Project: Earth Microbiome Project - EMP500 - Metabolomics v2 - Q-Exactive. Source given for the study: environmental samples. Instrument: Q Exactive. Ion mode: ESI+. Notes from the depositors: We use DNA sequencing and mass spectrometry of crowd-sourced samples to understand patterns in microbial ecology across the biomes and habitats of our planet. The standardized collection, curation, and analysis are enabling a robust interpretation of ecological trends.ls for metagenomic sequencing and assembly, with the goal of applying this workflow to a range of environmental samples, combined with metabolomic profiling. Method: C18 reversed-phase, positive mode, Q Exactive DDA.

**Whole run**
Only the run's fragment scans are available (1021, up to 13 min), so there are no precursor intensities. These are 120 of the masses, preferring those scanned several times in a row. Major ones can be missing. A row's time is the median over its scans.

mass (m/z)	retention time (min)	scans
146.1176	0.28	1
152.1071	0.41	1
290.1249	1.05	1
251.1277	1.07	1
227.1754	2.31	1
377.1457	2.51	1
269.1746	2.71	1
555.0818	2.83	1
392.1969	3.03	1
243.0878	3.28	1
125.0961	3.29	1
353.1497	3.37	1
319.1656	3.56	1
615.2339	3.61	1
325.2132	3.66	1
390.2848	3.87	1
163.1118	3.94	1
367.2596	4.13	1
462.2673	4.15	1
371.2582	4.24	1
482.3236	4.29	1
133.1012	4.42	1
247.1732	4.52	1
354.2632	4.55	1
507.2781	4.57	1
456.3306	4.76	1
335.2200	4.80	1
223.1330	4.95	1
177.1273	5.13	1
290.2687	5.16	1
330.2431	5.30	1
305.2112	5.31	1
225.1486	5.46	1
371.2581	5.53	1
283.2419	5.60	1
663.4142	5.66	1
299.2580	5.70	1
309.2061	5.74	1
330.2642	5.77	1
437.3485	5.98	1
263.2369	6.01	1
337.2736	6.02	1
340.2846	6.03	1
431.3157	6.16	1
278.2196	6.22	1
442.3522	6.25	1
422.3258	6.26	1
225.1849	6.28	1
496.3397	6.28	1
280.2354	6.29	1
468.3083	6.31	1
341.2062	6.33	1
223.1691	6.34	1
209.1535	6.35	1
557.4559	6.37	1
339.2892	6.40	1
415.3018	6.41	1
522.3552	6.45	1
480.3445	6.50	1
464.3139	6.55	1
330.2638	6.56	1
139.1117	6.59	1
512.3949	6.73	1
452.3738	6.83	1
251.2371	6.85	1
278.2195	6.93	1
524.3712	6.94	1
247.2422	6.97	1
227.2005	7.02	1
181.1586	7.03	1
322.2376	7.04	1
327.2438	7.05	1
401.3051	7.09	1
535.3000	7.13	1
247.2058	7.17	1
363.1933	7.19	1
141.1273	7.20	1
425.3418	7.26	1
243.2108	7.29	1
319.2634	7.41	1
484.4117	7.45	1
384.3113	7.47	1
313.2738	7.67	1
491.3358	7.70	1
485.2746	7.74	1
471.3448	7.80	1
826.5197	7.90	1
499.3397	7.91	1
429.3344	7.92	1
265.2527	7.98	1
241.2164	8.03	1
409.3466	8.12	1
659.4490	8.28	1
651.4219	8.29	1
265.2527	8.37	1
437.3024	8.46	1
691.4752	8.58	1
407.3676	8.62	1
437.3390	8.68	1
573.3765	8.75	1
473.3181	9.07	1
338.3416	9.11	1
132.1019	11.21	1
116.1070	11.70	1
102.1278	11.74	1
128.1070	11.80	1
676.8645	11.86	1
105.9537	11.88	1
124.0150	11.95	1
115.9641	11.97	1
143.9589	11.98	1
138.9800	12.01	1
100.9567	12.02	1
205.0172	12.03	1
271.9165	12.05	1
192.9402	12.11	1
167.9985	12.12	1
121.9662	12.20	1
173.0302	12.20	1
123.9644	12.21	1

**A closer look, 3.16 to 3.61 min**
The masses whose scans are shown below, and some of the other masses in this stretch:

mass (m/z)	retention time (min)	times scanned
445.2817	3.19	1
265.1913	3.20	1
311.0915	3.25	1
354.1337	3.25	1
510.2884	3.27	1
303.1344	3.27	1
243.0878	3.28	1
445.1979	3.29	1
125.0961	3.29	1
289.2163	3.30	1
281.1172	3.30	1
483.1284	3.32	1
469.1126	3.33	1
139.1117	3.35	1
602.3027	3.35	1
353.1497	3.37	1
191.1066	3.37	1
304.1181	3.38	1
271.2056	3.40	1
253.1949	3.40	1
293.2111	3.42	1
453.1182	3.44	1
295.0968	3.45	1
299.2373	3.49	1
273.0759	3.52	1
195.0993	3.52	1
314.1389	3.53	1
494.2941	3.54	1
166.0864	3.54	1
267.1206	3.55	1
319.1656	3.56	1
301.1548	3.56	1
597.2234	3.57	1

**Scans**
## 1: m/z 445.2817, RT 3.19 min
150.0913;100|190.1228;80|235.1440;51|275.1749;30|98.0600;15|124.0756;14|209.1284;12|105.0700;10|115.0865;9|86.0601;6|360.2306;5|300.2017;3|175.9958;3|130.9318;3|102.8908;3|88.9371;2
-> Small ions: 150.0913 C9H12NO+, 124.0756 C7H10NO+, 115.0865 C5H11N2O+, 105.0700 C8H9+, 98.0600 C5H8NO+, 86.0601 C4H8NO+. Tentative formulas, best first: C24H37N4O4+ 0.12; C22H42N2O5P+ 0.08.

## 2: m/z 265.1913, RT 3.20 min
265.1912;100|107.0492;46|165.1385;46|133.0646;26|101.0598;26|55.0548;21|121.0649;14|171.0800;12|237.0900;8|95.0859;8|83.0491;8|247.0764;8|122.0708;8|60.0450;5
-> Best ion formula, uncertain: C15H25N2O2+. Another ion of the same compound would help confirm this.
Assigned peaks:
55.0548 C4H7+
60.0450 C2H6NO+
83.0491 C5H7O+
95.0859 C7H11+
101.0598 C5H9O2+
107.0492 C7H7O+
121.0649 C8H9O+
133.0646 C9H9O+
165.1385 C10H17N2+
265.1912 C15H25N2O2+ (precursor)

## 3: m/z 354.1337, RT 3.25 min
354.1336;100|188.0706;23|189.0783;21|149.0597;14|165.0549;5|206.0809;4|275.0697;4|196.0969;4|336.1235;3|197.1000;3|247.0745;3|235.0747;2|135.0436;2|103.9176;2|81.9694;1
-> C20H19NO5, seen as [M+H]+. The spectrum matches Protopine, CN1CCc2cc3c(cc2C(=O)Cc2ccc4c(c2C1)OCO4)OCO3 (MSI level 2). Belongs to Alkaloids and derivatives > Protopine alkaloids.
Assigned peaks:
135.0436 C8H7O2+
149.0597 C9H9O2+
165.0549 C9H9O3+
188.0706 C11H10NO2+
189.0783 C11H11NO2+•
206.0809 C11H12NO3+
247.0745 C17H11O2+
275.0697 C18H11O3+
336.1235 C20H18NO4+ (loss of H2O)
354.1336 C20H20NO5+ (precursor)

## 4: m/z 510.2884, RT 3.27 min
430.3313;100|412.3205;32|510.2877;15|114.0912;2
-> Best ion formula, uncertain: C27H44NO6S+. Likely class: Steroids and steroid derivatives.
Assigned peaks:
412.3205 C27H42NO2+ (loss of H2O4S)
430.3313 C27H44NO3+ (loss of SO3)
510.2877 C27H44NO6S+ (precursor)

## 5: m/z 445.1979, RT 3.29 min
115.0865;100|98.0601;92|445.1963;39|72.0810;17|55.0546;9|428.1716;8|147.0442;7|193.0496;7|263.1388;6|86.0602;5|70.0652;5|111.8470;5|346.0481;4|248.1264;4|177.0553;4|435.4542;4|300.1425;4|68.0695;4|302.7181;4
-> Small ions: 115.0865 C5H11N2O+, 98.0601 C5H8NO+, 86.0602 C4H8NO+, 72.0810 C4H10N+, 55.0546 C4H7+. Tentative formulas, best first: C18H34N2NaO7S+ 0.20.

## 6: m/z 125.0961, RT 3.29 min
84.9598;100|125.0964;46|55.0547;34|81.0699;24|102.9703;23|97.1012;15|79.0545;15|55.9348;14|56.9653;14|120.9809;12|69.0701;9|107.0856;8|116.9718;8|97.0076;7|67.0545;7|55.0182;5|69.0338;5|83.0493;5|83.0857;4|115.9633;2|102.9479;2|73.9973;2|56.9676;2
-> Likely formula C8H12O ([M+H]+, ion C8H13O+). Some main peaks are unassigned, so the spectrum may be mixed.

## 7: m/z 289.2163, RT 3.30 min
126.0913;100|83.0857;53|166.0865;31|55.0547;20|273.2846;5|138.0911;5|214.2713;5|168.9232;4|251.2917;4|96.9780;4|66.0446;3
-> Best ion formula, uncertain: C19H29O2+. Some main peaks are unassigned, so the spectrum may be mixed.

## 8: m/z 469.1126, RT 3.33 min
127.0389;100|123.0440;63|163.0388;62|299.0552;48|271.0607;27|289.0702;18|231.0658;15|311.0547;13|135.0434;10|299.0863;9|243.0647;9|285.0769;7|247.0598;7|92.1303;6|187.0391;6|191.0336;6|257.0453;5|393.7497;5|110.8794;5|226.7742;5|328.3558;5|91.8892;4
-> Likely formula C24H20O10 ([M+H]+, ion C24H21O10+). Likely class: Flavonoids.
Assigned peaks:
123.0440 C7H7O2+
127.0389 C6H7O3+
135.0434 C8H7O2+
163.0388 C9H7O3+
187.0391 C11H7O3+
191.0336 C10H7O4+
231.0658 C13H11O4+
243.0647 C14H11O4+
247.0598 C13H11O5+
257.0453 C14H9O5+
271.0607 C15H11O5+
289.0702 C15H13O6+
299.0552 C16H11O6+
311.0547 C17H11O6+

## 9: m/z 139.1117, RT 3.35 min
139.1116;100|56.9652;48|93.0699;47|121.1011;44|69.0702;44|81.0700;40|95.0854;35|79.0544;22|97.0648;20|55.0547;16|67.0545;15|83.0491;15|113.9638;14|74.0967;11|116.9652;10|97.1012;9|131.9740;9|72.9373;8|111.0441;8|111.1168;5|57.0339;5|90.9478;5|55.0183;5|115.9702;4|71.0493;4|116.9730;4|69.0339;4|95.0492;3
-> Composition C9H15O+; not identified further.
Chance of each structure:
Trans,cis-2,6-Nonadienal, CCC=CCCC=CC=O as [M+H]+: 10%
4-Hydroxynonenal, CCCCCC(O)C=CC=O as [M+H-H2O]+: 5%
2-prop-2-enylcyclohexan-1-one, C=CCC1CCCCC1=O as [M+H]+: 3%
other: 82%
Assigned peaks:
55.0183 C3H3O+ (loss of C6H12)
55.0547 C4H7+ (loss of C5H8O)
57.0339 C3H5O+ (loss of C6H10)
67.0545 C5H7+ (loss of C4H8O)
69.0339 C4H5O+ (loss of C5H10)
69.0702 C5H9+ (loss of C4H6O)
71.0493 C4H7O+ (loss of C5H8)
79.0544 C6H7+ (loss of C3H8O)
81.0700 C6H9+ (loss of C3H6O)
83.0491 C5H7O+ (loss of C4H8)
93.0699 C7H9+ (loss of C2H6O)
95.0492 C6H7O+ (loss of C3H8)
95.0854 C7H11+ (loss of C2H4O)
97.0648 C6H9O+ (loss of C3H6)
97.1012 C7H13+ (loss of C2H2O)
111.1168 C8H15+ (loss of CO)
139.1116 C9H15O+ (precursor)

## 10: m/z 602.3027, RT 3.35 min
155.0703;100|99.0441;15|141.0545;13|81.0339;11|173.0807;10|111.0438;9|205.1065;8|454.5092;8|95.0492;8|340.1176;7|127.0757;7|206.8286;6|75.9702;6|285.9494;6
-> Likely formula C25H44O15 ([M+NH4]+, ion C25H48NO15+).
Assigned peaks:
81.0339 C5H5O+
95.0492 C6H7O+
99.0441 C5H7O2+
111.0438 C6H7O2+
127.0757 C7H11O2+
141.0545 C7H9O3+
155.0703 C8H11O3+
173.0807 C8H13O4+
205.1065 C9H17O5+

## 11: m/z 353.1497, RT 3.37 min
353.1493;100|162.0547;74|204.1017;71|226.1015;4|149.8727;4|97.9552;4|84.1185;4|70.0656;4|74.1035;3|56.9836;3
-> Best ion formula, uncertain: C20H21N2O4+.
Assigned peaks:
70.0656 C4H8N+
162.0547 C9H8NO2+
204.1017 C12H14NO2+
353.1493 C20H21N2O4+ (precursor)

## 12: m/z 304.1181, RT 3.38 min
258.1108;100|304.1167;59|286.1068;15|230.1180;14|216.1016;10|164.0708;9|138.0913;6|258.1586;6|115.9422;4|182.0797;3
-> Composition C16H18NO5+; not identified further.

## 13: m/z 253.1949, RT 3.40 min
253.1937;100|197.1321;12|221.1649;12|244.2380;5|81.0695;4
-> Composition C19H25+; not identified further. This scan alone may not settle the call.

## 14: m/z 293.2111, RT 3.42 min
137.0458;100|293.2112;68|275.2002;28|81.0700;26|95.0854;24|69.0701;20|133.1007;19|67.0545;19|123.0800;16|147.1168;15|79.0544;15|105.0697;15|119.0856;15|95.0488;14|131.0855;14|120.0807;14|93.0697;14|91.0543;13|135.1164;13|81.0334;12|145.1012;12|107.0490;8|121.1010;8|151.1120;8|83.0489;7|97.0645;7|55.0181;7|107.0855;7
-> Mass differences fit H2O to 275.2002. Small ions: 151.1120 C10H15O+, 147.1168 C11H15+, 145.1012 C11H13+, 135.1164 C10H15+, 133.1007 C10H13+, 131.0855 C10H11+, 123.0800 C8H11O+, 119.0856 C9H11+, 107.0855 C8H11+, 107.0490 C7H7O+, 105.0697 C8H9+, 97.0645 C6H9O+, 95.0854 C7H11+, 95.0488 C6H7O+, 93.0697 C7H9+, 91.0543 C7H7+, 83.0489 C5H7O+, 81.0700 C6H9+, 81.0334 C5H5O+, 79.0544 C6H7+, 69.0701 C5H9+, 67.0545 C5H7+, 55.0181 C3H3O+.

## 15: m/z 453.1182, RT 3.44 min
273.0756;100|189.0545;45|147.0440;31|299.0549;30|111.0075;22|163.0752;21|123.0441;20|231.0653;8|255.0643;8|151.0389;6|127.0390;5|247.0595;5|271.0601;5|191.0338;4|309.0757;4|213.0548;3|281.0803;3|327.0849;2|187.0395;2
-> Best ion formula, uncertain: C24H21O9+.
Assigned peaks:
111.0075 C5H3O3+
123.0441 C7H7O2+
127.0390 C6H7O3+
147.0440 C9H7O2+
151.0389 C8H7O3+
163.0752 C10H11O2+
189.0545 C11H9O3+
191.0338 C10H7O4+
231.0653 C13H11O4+
247.0595 C13H11O5+
255.0643 C15H11O4+
271.0601 C15H11O5+
273.0756 C15H13O5+
299.0549 C16H11O6+

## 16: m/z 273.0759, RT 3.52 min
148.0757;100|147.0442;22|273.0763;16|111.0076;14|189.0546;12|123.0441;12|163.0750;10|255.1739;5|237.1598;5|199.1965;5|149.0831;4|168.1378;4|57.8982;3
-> Best ion formula, uncertain: C15H13O5+. Some main peaks are unassigned, so the spectrum may be mixed.

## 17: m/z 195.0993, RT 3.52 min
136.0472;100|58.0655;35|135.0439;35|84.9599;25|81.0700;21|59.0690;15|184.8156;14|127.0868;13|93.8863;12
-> Best ion formula, uncertain: C9H16NaO3+. Another ion of the same compound would help confirm this.

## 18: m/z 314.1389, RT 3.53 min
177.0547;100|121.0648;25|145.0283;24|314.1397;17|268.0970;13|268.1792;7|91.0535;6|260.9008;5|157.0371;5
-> [M+H]+ of C18H19NO4, probably feruloyltyramine, COc1cc(C=CC(=O)NCCc2ccc(O)cc2)ccc1O. Likely class: Phenols.
Chance of each structure for C18H19NO4 [M+H]+:
feruloyltyramine, COc1cc(C=CC(=O)NCCc2ccc(O)cc2)ccc1O: 89%
other: 11%
Assigned peaks:
91.0535 C7H7+ benzyl/tropylium
121.0648 C8H9O+ (piece *CCc1ccc(O)cc1)
145.0283 C9H5O2+
177.0547 C10H9O3+ feruloyl acylium
268.0970 C16H14NO3+ (loss of C2H6O)
314.1397 C18H20NO4+ (precursor)

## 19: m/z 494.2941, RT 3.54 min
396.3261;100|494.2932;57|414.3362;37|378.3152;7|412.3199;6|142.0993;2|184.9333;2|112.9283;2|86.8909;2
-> Likely formula C27H43NO5S ([M+H]+, ion C27H44NO5S+).
Chance of each structure for C27H43NO5S [M+H]+:
CC1CCC2(NC1)OC1CC3C4CC=C5CC(OS(=O)(=O)O)CCC5(C)C4CCC3(C)C1C2C (in silico): 14%
other: 86%
Assigned peaks:
396.3261 C27H42NO+ (loss of H2O4S)
412.3199 C27H42NO2+ (loss of H2O3S)
414.3362 C27H44NO2+ (loss of SO3)
494.2932 C27H44NO5S+ (precursor)

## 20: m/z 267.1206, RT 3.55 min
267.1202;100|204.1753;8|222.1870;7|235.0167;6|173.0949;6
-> Composition C12H20NaO5+; not identified further. This scan alone may not settle the call.

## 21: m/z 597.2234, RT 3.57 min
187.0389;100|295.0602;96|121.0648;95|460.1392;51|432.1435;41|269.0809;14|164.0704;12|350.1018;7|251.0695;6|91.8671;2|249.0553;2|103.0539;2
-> Tentatively Cannabisin B, O=C(NCCc1ccc(O)cc1)C1=Cc2cc(O)c(O)cc2C(c2ccc(O)c(O)c2)C1C(=O)NCCc1ccc(O)cc1 (C34H32N2O8, [M+H]+).
Chance of each structure for C34H32N2O8 [M+H]+:
Cannabisin B, O=C(NCCc1ccc(O)cc1)C1=Cc2cc(O)c(O)cc2C(c2ccc(O)c(O)c2)C1C(=O)NCCc1ccc(O)cc1: 53%
O=C(C=C1c2ccc(O)c(O)c2C(c2ccc(O)c(O)c2)C1C(=O)NCCc1ccc(O)cc1)NCCc1ccc(O)cc1: 5%
O=C(C=C1c2cc(O)c(O)cc2C(c2ccc(O)c(O)c2)C1C(=O)NCCc1ccc(O)cc1)NCCc1ccc(O)cc1: 4%
O=C(NCCc1ccc(O)cc1)C1C(=Cc2ccc(O)c(O)c2)C(=O)N(CCc2ccc(O)cc2)C1c1ccc(O)c(O)c1: 3%
other: 35%
Assigned peaks:
121.0648 C8H9O+
164.0704 C9H10NO2+
187.0389 C11H7O3+
251.0695 C16H11O3+
269.0809 C16H13O4+
295.0602 C17H11O5+
350.1018 C20H16NO5+
432.1435 C25H22NO6+
460.1392 C26H22NO7+

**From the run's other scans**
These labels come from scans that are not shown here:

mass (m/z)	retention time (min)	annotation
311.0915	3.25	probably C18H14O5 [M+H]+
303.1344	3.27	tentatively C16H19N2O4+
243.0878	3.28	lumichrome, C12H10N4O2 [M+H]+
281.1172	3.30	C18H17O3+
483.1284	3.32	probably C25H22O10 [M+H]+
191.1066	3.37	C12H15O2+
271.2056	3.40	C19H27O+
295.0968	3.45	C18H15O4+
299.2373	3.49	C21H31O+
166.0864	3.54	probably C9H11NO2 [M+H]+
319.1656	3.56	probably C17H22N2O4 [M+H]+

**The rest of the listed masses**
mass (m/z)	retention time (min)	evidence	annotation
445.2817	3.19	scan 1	no label
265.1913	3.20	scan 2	tentatively C15H25N2O2+
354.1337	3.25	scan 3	putatively Protopine, C20H19NO5 [M+H]+
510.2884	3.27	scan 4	tentatively C27H44NO6S+
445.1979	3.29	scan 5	no label
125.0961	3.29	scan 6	probably C8H12O [M+H]+ (the spectrum may be mixed)
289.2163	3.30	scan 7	tentatively C19H29O2+ (the spectrum may be mixed)
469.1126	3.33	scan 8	probably C24H20O10 [M+H]+
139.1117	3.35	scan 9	C9H15O+
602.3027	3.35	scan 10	probably C25H44O15 [M+NH4]+
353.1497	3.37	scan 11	tentatively C20H21N2O4+
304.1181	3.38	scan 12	probably C16H18NO5+
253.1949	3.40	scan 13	probably C19H25+
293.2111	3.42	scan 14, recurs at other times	no label (perhaps background, or a peak's tail)
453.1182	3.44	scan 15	tentatively C24H21O9+
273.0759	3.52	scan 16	tentatively C15H13O5+ (the spectrum may be mixed)
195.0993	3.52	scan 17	tentatively C9H16NaO3+
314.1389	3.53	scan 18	likely feruloyltyramine, C18H19NO4 [M+H]+
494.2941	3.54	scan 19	probably C27H43NO5S [M+H]+
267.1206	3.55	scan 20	probably C12H20NaO5+
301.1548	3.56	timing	probably [M+H-H2O]+ of the molecule that gives 319.1656 (C17H22N2O4)
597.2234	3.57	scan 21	tentatively Cannabisin B, C34H32N2O8 [M+H]+

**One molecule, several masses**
- At 3.56 min, 2 masses probably come from one molecule, C17H22N2O4: 319.1656 [M+H]+ and 301.1548 [M+H-H2O]+.